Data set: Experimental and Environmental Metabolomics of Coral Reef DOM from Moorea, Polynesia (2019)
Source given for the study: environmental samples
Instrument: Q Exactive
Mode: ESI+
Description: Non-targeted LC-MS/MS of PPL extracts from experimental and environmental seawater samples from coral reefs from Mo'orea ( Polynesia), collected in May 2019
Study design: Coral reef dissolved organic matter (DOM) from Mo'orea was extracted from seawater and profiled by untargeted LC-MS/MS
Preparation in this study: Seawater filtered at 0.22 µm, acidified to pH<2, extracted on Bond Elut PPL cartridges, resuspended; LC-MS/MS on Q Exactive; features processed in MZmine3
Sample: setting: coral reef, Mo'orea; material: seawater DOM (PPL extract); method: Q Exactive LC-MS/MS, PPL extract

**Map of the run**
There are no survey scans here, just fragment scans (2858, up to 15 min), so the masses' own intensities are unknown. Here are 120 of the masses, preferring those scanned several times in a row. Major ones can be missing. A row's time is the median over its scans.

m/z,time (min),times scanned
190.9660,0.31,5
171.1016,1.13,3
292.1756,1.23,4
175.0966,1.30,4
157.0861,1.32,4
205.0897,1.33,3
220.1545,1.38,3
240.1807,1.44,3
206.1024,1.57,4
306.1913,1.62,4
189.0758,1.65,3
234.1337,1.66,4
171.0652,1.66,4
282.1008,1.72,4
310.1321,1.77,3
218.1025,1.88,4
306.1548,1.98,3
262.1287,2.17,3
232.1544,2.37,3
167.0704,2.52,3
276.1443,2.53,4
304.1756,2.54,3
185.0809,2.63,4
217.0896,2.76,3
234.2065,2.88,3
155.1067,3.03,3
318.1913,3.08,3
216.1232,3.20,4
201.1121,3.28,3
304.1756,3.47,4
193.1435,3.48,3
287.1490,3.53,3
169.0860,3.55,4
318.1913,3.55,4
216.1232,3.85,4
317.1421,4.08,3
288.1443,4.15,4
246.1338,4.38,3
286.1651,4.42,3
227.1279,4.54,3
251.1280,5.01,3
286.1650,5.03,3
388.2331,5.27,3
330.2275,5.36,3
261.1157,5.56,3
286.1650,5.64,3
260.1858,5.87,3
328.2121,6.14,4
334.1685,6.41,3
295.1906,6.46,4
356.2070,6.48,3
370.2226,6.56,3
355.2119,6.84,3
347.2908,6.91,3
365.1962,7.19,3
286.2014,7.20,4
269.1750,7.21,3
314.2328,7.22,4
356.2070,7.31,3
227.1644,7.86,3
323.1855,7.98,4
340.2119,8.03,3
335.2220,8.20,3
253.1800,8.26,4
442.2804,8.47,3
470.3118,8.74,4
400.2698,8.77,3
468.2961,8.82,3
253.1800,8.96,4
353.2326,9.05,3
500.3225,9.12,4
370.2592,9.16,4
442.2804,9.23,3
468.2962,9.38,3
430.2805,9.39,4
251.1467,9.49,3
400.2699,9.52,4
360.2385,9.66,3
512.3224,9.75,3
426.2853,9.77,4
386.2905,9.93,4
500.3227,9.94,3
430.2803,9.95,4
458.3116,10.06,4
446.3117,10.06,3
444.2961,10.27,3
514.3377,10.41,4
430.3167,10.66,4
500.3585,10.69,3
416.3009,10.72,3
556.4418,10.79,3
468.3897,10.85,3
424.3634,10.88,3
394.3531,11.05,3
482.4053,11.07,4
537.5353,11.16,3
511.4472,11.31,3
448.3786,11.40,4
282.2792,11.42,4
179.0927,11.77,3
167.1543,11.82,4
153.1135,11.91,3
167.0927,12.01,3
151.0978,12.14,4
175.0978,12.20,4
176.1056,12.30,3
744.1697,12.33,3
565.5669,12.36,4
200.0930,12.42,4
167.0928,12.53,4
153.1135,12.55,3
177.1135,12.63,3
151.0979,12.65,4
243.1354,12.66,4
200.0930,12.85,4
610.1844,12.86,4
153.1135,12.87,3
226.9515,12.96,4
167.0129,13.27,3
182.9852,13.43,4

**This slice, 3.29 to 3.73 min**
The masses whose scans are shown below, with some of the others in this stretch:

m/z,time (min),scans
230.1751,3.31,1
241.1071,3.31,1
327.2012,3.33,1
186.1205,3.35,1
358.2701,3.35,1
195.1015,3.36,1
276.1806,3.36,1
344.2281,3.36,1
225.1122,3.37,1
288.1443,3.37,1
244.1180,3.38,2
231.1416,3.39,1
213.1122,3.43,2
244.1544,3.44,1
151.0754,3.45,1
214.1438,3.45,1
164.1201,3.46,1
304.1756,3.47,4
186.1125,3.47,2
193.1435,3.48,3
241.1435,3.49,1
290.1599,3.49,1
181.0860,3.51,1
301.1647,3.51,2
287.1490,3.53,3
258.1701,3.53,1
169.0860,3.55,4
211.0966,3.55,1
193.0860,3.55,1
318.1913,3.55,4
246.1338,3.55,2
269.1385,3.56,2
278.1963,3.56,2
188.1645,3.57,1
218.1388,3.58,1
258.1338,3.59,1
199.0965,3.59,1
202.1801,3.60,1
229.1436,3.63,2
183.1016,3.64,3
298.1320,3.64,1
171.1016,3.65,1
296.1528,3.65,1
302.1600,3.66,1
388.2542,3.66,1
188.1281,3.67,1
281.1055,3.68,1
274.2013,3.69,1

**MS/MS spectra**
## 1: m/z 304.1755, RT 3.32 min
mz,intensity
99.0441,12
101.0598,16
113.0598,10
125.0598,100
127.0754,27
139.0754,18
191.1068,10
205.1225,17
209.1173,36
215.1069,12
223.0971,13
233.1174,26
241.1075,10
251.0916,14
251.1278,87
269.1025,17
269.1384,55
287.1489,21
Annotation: The ion is C14H26NO6+.
Peaks:
287.1489: C14H23O6+ loss of NH3
269.1384: C14H21O5+ loss of H2O + NH3
251.1278: C14H19O4+ loss of 2 H2O + NH3
241.1075: C12H17O5+
233.1174: C14H17O3+
223.0971: C12H15O4+
215.1069: C14H15O2+
209.1173: C12H17O3+
205.1225: C13H17O2+
191.1068: C12H15O2+
127.0754: C7H11O2+
113.0598: C6H9O2+
101.0598: C5H9O2+
99.0441: C5H7O2+

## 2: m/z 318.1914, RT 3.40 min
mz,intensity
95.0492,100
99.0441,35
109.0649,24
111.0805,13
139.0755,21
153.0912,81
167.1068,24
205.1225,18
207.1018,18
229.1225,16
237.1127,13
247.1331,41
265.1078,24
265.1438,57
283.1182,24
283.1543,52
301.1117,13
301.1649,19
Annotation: C15H28NO6+; most likely C15H24O6 as [M+NH4]+. No structure assigned.
Peaks:
301.1649: C15H25O6+ loss of NH3
283.1543: C15H23O5+ loss of H2O + NH3
265.1438: C15H21O4+ loss of 2 H2O + NH3
247.1331: C15H19O3+
237.1127: C13H17O4+
229.1225: C15H17O2+
207.1018: C12H15O3+
205.1225: C13H17O2+
167.1068: C10H15O2+
111.0805: C7H11O+
109.0649: C7H9O+
99.0441: C5H7O2+
95.0492: C6H7O+

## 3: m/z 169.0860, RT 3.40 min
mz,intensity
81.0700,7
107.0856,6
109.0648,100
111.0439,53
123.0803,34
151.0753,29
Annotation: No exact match. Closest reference: 3-hydroxy-4,6-nonadienoic acid, CCC=CC=CC(O)CC(=O)O ([M+H-H2O]+ 153.0910), shifted by +15.9949 (+O). That gives C9H13O3+. Treat the relationship as a lead only.
Peaks:
151.0753: C9H11O2+ loss of H2O
111.0439: C6H7O2+ loss of C3H6O
109.0648: C7H9O+ loss of C2H4O2
107.0856: C8H11+ loss of CH2O3
81.0700: C6H9+ loss of C3H4O3

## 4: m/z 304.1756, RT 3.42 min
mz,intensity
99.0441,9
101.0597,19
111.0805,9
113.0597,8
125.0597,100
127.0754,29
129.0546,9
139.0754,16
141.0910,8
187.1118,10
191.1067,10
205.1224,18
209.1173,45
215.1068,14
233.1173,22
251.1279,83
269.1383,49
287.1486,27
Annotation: C14H26NO6+; most likely C14H22O6 as [M+NH4]+. No structure assigned.
Peaks:
287.1486: C14H23O6+ loss of NH3
269.1383: C14H21O5+ loss of H2O + NH3
251.1279: C14H19O4+ loss of 2 H2O + NH3
233.1173: C14H17O3+
215.1068: C14H15O2+
209.1173: C12H17O3+
205.1224: C13H17O2+
191.1067: C12H15O2+
187.1118: C13H15O+
141.0910: C8H13O2+
129.0546: C6H9O3+
127.0754: C7H11O2+
113.0597: C6H9O2+
111.0805: C7H11O+
101.0597: C5H9O2+
99.0441: C5H7O2+

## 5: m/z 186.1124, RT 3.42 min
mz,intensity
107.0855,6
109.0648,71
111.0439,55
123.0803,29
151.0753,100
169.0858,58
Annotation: The ion is C9H16NO3+.
Peaks:
169.0858: C9H13O3+ loss of NH3
151.0753: C9H11O2+ loss of H2O + NH3
111.0439: C6H7O2+ loss of C3H9NO
109.0648: C7H9O+ loss of C2H7NO2
107.0855: C8H11+ loss of CH5NO3

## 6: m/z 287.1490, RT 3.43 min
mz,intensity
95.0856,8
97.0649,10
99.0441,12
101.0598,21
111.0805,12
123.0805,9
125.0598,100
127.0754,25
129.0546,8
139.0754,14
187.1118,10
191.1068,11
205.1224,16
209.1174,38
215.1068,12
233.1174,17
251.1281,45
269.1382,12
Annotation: Elutes with scan 4, and together they fit one molecule, C14H22O6, as [M+NH4]+ there and [M+H]+ here. So this ion is probably C14H23O6+.
Peaks:
269.1382: C14H21O5+ loss of H2O
251.1281: C14H19O4+ loss of 2 H2O
233.1174: C14H17O3+ loss of 3 H2O
215.1068: C14H15O2+
209.1174: C12H17O3+ loss of C2H6O3
205.1224: C13H17O2+
191.1068: C12H15O2+
187.1118: C13H15O+
129.0546: C6H9O3+
127.0754: C7H11O2+
111.0805: C7H11O+
101.0598: C5H9O2+
99.0441: C5H7O2+
97.0649: C6H9O+
95.0856: C7H11+

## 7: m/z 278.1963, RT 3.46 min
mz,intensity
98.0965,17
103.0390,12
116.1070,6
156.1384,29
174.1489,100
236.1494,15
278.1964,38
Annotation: C13H28NO5+; most likely C13H27NO5 as [M+H]+. No structure assigned. Likely class: Carboxylic acids and derivatives.
Peaks:
278.1964: precursor
236.1494: C10H22NO5+ loss of C3H6
174.1489: C9H20NO2+
156.1384: C9H18NO+
116.1070: C6H14NO+
103.0390: C4H7O3+
98.0965: C6H12N+

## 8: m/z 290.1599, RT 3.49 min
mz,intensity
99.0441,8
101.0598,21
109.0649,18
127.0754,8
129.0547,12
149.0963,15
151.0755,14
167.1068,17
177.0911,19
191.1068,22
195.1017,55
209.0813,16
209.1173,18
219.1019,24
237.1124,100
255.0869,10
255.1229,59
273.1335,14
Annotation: The ion is C13H24NO6+.
Peaks:
273.1335: C13H21O6+ loss of NH3
255.1229: C13H19O5+ loss of H2O + NH3
237.1124: C13H17O4+ loss of 2 H2O + NH3
219.1019: C13H15O3+
209.1173: C12H17O3+
209.0813: C11H13O4+
195.1017: C11H15O3+
191.1068: C12H15O2+
177.0911: C11H13O2+
167.1068: C10H15O2+
151.0755: C9H11O2+
129.0547: C6H9O3+
127.0754: C7H11O2+
109.0649: C7H9O+
101.0598: C5H9O2+
99.0441: C5H7O2+

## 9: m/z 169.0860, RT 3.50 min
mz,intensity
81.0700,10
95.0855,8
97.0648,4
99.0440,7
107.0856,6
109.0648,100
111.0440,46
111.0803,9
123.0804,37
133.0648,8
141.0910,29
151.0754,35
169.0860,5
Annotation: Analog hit: P-Anisic acid | COc1ccc(C(=O)O)cc1 | [M+H]+ | delta +16.0313 | +CH4. Likely C9H12O3, observed as [M+H]+. The formula is firmer than the structure.
Peaks:
169.0860: precursor
151.0754: C9H11O2+ loss of H2O
141.0910: C8H13O2+ loss of CO
111.0803: C7H11O+ loss of C2H2O2
111.0440: C6H7O2+ loss of C3H6O
109.0648: C7H9O+ loss of C2H4O2
107.0856: C8H11+ loss of CH2O3
97.0648: C6H9O+ loss of C3H4O2
95.0855: C7H11+ loss of C2H2O3
81.0700: C6H9+ loss of C3H4O3

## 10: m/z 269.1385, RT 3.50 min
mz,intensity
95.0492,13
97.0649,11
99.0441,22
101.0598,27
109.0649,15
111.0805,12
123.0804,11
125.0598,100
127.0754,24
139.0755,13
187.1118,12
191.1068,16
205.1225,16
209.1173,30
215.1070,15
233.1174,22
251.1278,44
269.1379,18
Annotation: The ion is C14H21O5+.
Peaks:
269.1379: precursor
251.1278: C14H19O4+ loss of H2O
233.1174: C14H17O3+ loss of 2 H2O
215.1070: C14H15O2+ loss of 3 H2O
209.1173: C12H17O3+ loss of C2H4O2
205.1225: C13H17O2+ loss of CH2O2 + H2O
191.1068: C12H15O2+ loss of C2H6O3
187.1118: C13H15O+
127.0754: C7H11O2+
111.0805: C7H11O+
109.0649: C7H9O+
101.0598: C5H9O2+
99.0441: C5H7O2+
97.0649: C6H9O+
95.0492: C6H7O+

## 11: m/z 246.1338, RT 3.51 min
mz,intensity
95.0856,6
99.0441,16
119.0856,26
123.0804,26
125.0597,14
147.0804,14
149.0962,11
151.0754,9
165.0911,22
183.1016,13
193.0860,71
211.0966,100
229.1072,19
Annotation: C11H20NO5+; most likely C11H16O5 as [M+NH4]+. No structure assigned.
Peaks:
229.1072: C11H17O5+ loss of NH3
211.0966: C11H15O4+ loss of H2O + NH3
193.0860: C11H13O3+ loss of 2 H2O + NH3
183.1016: C10H15O3+ loss of CH5NO2
151.0754: C9H11O2+
147.0804: C10H11O+
119.0856: C9H11+
99.0441: C5H7O2+
95.0856: C7H11+

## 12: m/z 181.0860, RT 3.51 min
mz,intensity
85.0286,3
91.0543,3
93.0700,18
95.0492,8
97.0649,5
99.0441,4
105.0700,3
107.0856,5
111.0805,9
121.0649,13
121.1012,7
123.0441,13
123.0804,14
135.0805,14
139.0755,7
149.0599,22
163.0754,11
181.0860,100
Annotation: The ion is C10H13O3+.
Peaks:
181.0860: precursor
163.0754: C10H11O2+ loss of H2O
149.0599: C9H9O2+ loss of CH4O
123.0441: C7H7O2+ loss of C3H6O
121.0649: C8H9O+ loss of C2H4O2
111.0805: C7H11O+ loss of C3H2O2
107.0856: C8H11+ loss of C2H2O3
105.0700: C8H9+ loss of C2H4O3
99.0441: C5H7O2+ loss of C5H6O
97.0649: C6H9O+ loss of C4H4O2
95.0492: C6H7O+ loss of C4H6O2
93.0700: C7H9+ loss of C3H4O3
91.0543: C7H7+ loss of C3H6O3
85.0286: C4H5O2+ loss of C6H8O

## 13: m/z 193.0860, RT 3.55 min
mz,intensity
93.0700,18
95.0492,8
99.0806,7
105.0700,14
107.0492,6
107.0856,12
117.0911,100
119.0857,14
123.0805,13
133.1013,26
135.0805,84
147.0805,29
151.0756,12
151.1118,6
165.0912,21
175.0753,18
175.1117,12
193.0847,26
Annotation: Appears at about the same time as scan 11, and the two masses fit one molecule, C11H16O5, as [M+NH4]+ there and [M+H-2H2O]+ here. So this ion is probably C11H13O3+.
Peaks:
193.0847: precursor
175.0753: C11H11O2+ loss of H2O
151.0756: C9H11O2+ loss of C2H2O
147.0805: C10H11O+ loss of CH2O2
119.0857: C9H11+ loss of C2H2O3
107.0856: C8H11+ loss of C3H2O3
107.0492: C7H7O+ loss of C4H6O2
105.0700: C8H9+ loss of C3H4O3
95.0492: C6H7O+ loss of C5H6O2
93.0700: C7H9+

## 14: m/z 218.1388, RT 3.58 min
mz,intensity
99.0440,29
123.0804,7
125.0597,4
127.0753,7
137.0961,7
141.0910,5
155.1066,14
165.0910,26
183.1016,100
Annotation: C10H20NO4+; most likely C10H16O4 as [M+NH4]+. No structure assigned.
Candidates for C10H16O4 [M+NH4]+, with the chance of each:
6,9-dioxo-decanoic acid, CC(=O)CCC(=O)CCCCC(=O)O: 0.22
none of these: 0.78
Peaks:
183.1016: C10H15O3+ loss of H2O + NH3
155.1066: C9H15O2+ loss of CH5NO2
141.0910: C8H13O2+ loss of C2H7NO2
137.0961: C9H13O+
127.0753: C7H11O2+ loss of C3H9NO2
99.0440: C5H7O2+

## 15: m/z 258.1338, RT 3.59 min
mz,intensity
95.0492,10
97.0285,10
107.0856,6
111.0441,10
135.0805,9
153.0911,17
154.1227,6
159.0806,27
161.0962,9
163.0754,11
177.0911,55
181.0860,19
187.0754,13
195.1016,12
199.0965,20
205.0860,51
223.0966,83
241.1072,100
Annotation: The ion is C12H20NO5+.
Peaks:
241.1072: C12H17O5+ loss of NH3
223.0966: C12H15O4+ loss of H2O + NH3
205.0860: C12H13O3+ loss of 2 H2O + NH3
199.0965: C10H15O4+ loss of C2H5NO
195.1016: C11H15O3+ loss of CH5NO2
187.0754: C12H11O2+
181.0860: C10H13O3+ loss of C2H7NO2
177.0911: C11H13O2+
163.0754: C10H11O2+
161.0962: C11H13O+
159.0806: C11H11O+
154.1227: C9H16NO+
111.0441: C6H7O2+
107.0856: C8H11+
97.0285: C5H5O2+
95.0492: C6H7O+

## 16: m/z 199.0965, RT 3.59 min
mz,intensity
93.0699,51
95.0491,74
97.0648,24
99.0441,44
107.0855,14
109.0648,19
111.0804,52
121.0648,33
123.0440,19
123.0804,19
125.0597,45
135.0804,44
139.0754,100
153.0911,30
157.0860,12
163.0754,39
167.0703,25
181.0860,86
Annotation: The ion is C10H15O4+.
Peaks:
181.0860: C10H13O3+ loss of H2O
167.0703: C9H11O3+ loss of CH4O
163.0754: C10H11O2+ loss of 2 H2O
157.0860: C8H13O3+ loss of C2H2O
123.0440: C7H7O2+ loss of C3H8O2
121.0648: C8H9O+ loss of C2H6O3
111.0804: C7H11O+ loss of C3H4O3
109.0648: C7H9O+ loss of C3H6O3
107.0855: C8H11+ loss of C2H4O4
99.0441: C5H7O2+
97.0648: C6H9O+
95.0491: C6H7O+
93.0699: C7H9+

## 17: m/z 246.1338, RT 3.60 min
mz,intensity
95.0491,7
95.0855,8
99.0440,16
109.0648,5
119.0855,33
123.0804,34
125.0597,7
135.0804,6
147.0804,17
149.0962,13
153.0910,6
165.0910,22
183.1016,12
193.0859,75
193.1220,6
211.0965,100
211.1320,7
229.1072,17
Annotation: C11H20NO5+; most likely C11H16O5 as [M+NH4]+. No structure assigned.
Peaks:
229.1072: C11H17O5+ loss of NH3
211.0965: C11H15O4+ loss of H2O + NH3
193.0859: C11H13O3+ loss of 2 H2O + NH3
183.1016: C10H15O3+ loss of CH5NO2
147.0804: C10H11O+
119.0855: C9H11+
109.0648: C7H9O+
99.0440: C5H7O2+
95.0855: C7H11+
95.0491: C6H7O+

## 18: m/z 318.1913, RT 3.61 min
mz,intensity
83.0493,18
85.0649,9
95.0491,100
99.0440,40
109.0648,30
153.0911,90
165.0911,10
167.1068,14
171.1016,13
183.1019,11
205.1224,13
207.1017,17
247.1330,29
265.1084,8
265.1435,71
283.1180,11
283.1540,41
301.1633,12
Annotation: The ion is C15H28NO6+.
Peaks:
283.1540: C15H23O5+ loss of H2O + NH3
265.1435: C15H21O4+ loss of 2 H2O + NH3
247.1330: C15H19O3+
207.1017: C12H15O3+
205.1224: C13H17O2+
183.1019: C10H15O3+
171.1016: C9H15O3+
167.1068: C10H15O2+
109.0648: C7H9O+
99.0440: C5H7O2+
95.0491: C6H7O+
85.0649: C5H9O+
83.0493: C5H7O+

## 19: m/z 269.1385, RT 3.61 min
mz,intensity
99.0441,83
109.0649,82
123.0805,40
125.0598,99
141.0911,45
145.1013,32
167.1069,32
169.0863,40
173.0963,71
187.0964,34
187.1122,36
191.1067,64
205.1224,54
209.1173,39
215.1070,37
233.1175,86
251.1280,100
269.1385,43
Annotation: The ion is C14H21O5+.
Peaks:
269.1385: precursor
251.1280: C14H19O4+ loss of H2O
233.1175: C14H17O3+ loss of 2 H2O
215.1070: C14H15O2+ loss of 3 H2O
209.1173: C12H17O3+ loss of C2H4O2
205.1224: C13H17O2+ loss of CH2O2 + H2O
191.1067: C12H15O2+ loss of C2H6O3
187.1122: C13H15O+
187.0964: C9H15O4+ loss of C5H6O
173.0963: C12H13O+
169.0863: C9H13O3+
167.1069: C10H15O2+
145.1013: C11H13+
141.0911: C8H13O2+
109.0649: C7H9O+
99.0441: C5H7O2+

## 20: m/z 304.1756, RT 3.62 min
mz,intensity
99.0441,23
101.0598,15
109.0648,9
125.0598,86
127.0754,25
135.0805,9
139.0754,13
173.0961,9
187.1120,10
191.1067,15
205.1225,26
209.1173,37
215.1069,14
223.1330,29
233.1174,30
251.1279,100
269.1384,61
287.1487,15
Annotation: C14H26NO6+; most likely C14H22O6 as [M+NH4]+. No structure assigned.
Peaks:
287.1487: C14H23O6+ loss of NH3
269.1384: C14H21O5+ loss of H2O + NH3
251.1279: C14H19O4+ loss of 2 H2O + NH3
233.1174: C14H17O3+
223.1330: C13H19O3+
215.1069: C14H15O2+
209.1173: C12H17O3+
205.1225: C13H17O2+
191.1067: C12H15O2+
187.1120: C13H15O+
173.0961: C12H13O+
127.0754: C7H11O2+
109.0648: C7H9O+
101.0598: C5H9O2+
99.0441: C5H7O2+

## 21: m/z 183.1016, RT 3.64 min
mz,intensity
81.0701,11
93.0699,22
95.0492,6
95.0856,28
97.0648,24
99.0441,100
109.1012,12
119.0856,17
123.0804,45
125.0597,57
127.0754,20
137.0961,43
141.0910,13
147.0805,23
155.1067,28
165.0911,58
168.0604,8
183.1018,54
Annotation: The ion is C10H15O3+.
Peaks:
183.1018: precursor
155.1067: C9H15O2+ loss of CO
147.0805: C10H11O+ loss of 2 H2O
141.0910: C8H13O2+ loss of C2H2O
137.0961: C9H13O+ loss of CH2O2
127.0754: C7H11O2+ loss of C3H4O
119.0856: C9H11+ loss of CH2O2 + H2O
109.1012: C8H13+ loss of C2H2O3
99.0441: C5H7O2+ loss of C5H8O
97.0648: C6H9O+ loss of C4H6O2
95.0856: C7H11+ loss of C3H4O3
95.0492: C6H7O+ loss of C4H8O2
93.0699: C7H9+ loss of C3H6O3
81.0701: C6H9+

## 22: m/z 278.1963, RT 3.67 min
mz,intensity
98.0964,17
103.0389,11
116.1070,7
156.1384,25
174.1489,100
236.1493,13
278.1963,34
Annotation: The ion is C13H28NO5+.
Peaks:
278.1963: precursor
236.1493: C10H22NO5+ loss of C3H6
174.1489: C9H20NO2+
156.1384: C9H18NO+
116.1070: C6H14NO+
103.0389: C4H7O3+
98.0964: C6H12N+

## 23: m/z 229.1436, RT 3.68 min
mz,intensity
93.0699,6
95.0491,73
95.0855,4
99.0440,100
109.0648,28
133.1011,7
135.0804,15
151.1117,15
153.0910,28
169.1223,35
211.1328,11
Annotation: C12H21O4+; most likely C12H20O4 as [M+H]+. No structure assigned.
Peaks:
211.1328: C12H19O3+ loss of H2O
169.1223: C10H17O2+ loss of C2H4O2
151.1117: C10H15O+ loss of C2H6O3
109.0648: C7H9O+
99.0440: C5H7O2+
95.0855: C7H11+
95.0491: C6H7O+
93.0699: C7H9+

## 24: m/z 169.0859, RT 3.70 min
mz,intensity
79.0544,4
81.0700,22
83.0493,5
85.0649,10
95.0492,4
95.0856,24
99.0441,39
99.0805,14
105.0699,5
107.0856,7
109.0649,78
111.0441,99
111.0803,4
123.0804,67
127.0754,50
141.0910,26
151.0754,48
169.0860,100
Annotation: The ion is C9H13O3+.
Peaks:
169.0860: precursor
151.0754: C9H11O2+ loss of H2O
141.0910: C8H13O2+ loss of CO
127.0754: C7H11O2+ loss of C2H2O
111.0803: C7H11O+ loss of C2H2O2
111.0441: C6H7O2+ loss of C3H6O
109.0649: C7H9O+ loss of C2H4O2
107.0856: C8H11+ loss of CH2O3
105.0699: C8H9+ loss of CH2O2 + H2O
99.0805: C6H11O+ loss of C3H2O2
99.0441: C5H7O2+ loss of C4H6O
95.0856: C7H11+ loss of C2H2O3
95.0492: C6H7O+ loss of C3H6O2
85.0649: C5H9O+ loss of C4H4O2
83.0493: C5H7O+ loss of C4H6O2
81.0700: C6H9+ loss of C3H4O3
79.0544: C6H7+ loss of C3H6O3

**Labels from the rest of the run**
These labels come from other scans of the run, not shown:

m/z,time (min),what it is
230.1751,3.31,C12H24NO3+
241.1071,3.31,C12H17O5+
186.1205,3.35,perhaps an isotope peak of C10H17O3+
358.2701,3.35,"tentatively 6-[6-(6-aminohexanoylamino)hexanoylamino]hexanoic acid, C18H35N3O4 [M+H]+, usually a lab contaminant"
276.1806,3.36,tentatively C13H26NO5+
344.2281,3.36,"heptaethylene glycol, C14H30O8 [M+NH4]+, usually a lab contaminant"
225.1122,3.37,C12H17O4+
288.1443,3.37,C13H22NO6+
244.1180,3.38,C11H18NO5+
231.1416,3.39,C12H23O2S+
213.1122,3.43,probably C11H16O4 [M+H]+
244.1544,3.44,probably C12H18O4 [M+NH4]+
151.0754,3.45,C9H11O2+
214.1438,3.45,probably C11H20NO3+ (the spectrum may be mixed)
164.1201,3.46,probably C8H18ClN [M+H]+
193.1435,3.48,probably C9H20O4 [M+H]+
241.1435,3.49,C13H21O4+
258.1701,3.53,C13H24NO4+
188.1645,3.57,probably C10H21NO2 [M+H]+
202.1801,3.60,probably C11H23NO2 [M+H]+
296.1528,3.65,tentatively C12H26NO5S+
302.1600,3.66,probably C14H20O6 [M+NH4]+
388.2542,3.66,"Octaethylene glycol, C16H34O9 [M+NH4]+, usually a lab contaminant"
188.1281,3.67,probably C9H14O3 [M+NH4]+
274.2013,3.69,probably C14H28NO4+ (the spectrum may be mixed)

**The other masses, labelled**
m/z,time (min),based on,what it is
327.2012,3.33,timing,"probably [M+H]+ of the molecule that gives 344.2281 (heptaethylene glycol), usually a lab contaminant"
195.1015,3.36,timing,probably [M+H-H2O]+ of the molecule that gives 213.1122 (C11H16O4)
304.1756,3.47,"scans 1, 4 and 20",probably C14H22O6 [M+NH4]+
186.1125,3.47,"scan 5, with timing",probably [M+NH4]+ of the molecule that gives 169.0860 (C9H12O3)
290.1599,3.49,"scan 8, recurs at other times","C13H24NO6+ (perhaps background, or a peak's tail)"
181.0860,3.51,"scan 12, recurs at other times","C10H13O3+ (perhaps background, or a peak's tail)"
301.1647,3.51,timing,probably [M+H]+ of the molecule that gives 318.1913 (C15H24O6)
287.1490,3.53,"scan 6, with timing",probably [M+H]+ of the molecule that gives 304.1756 (C14H22O6)
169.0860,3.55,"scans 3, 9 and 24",probably C9H12O3 [M+H]+
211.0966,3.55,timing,probably [M+H-H2O]+ of the molecule that gives 246.1338 (C11H16O5)
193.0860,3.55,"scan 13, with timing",probably [M+H-2H2O]+ of the molecule that gives 246.1338 (C11H16O5)
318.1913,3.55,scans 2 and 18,probably C15H24O6 [M+NH4]+
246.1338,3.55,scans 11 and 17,probably C11H16O5 [M+NH4]+
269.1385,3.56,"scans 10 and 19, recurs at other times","C14H21O5+ (perhaps background, or a peak's tail)"
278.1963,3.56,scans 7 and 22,probably C13H27NO5 [M+H]+
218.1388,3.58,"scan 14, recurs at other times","probably C10H16O4 [M+NH4]+ (perhaps background, or a peak's tail)"
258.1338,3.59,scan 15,C12H20NO5+
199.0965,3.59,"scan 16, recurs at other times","C10H15O4+ (perhaps background, or a peak's tail)"
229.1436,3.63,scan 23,probably C12H20O4 [M+H]+
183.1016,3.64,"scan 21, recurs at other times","C10H15O3+ (perhaps background, or a peak's tail)"
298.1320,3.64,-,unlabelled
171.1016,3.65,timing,probably [M+H]+ of the molecule that gives 188.1281 (C9H14O3)
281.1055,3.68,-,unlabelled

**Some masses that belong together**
- At 3.36 min, 2 masses probably come from one molecule, heptaethylene glycol (C14H30O8), usually a lab contaminant: 344.2281 [M+NH4]+ and 327.2012 [M+H]+.
- At 3.43 min, 2 masses probably come from one molecule, C11H16O4: 213.1122 [M+H]+ and 195.1015 [M+H-H2O]+.
- At 3.47 min, 2 masses probably come from one molecule, C14H22O6: 304.1756 [M+NH4]+ and 287.1490 [M+H]+.
- At 3.55 min, 2 masses probably come from one molecule, C9H12O3: 169.0860 [M+H]+ and 186.1125 [M+NH4]+.
- At 3.55 min, 2 masses probably come from one molecule, C15H24O6: 318.1913 [M+NH4]+ and 301.1647 [M+H]+.
- At 3.55 min, 3 masses probably come from one molecule, C11H16O5: 246.1338 [M+NH4]+, 211.0966 [M+H-H2O]+ and 193.0860 [M+H-2H2O]+.
- At 3.67 min, 2 masses probably come from one molecule, C9H14O3: 188.1281 [M+NH4]+ and 171.1016 [M+H]+.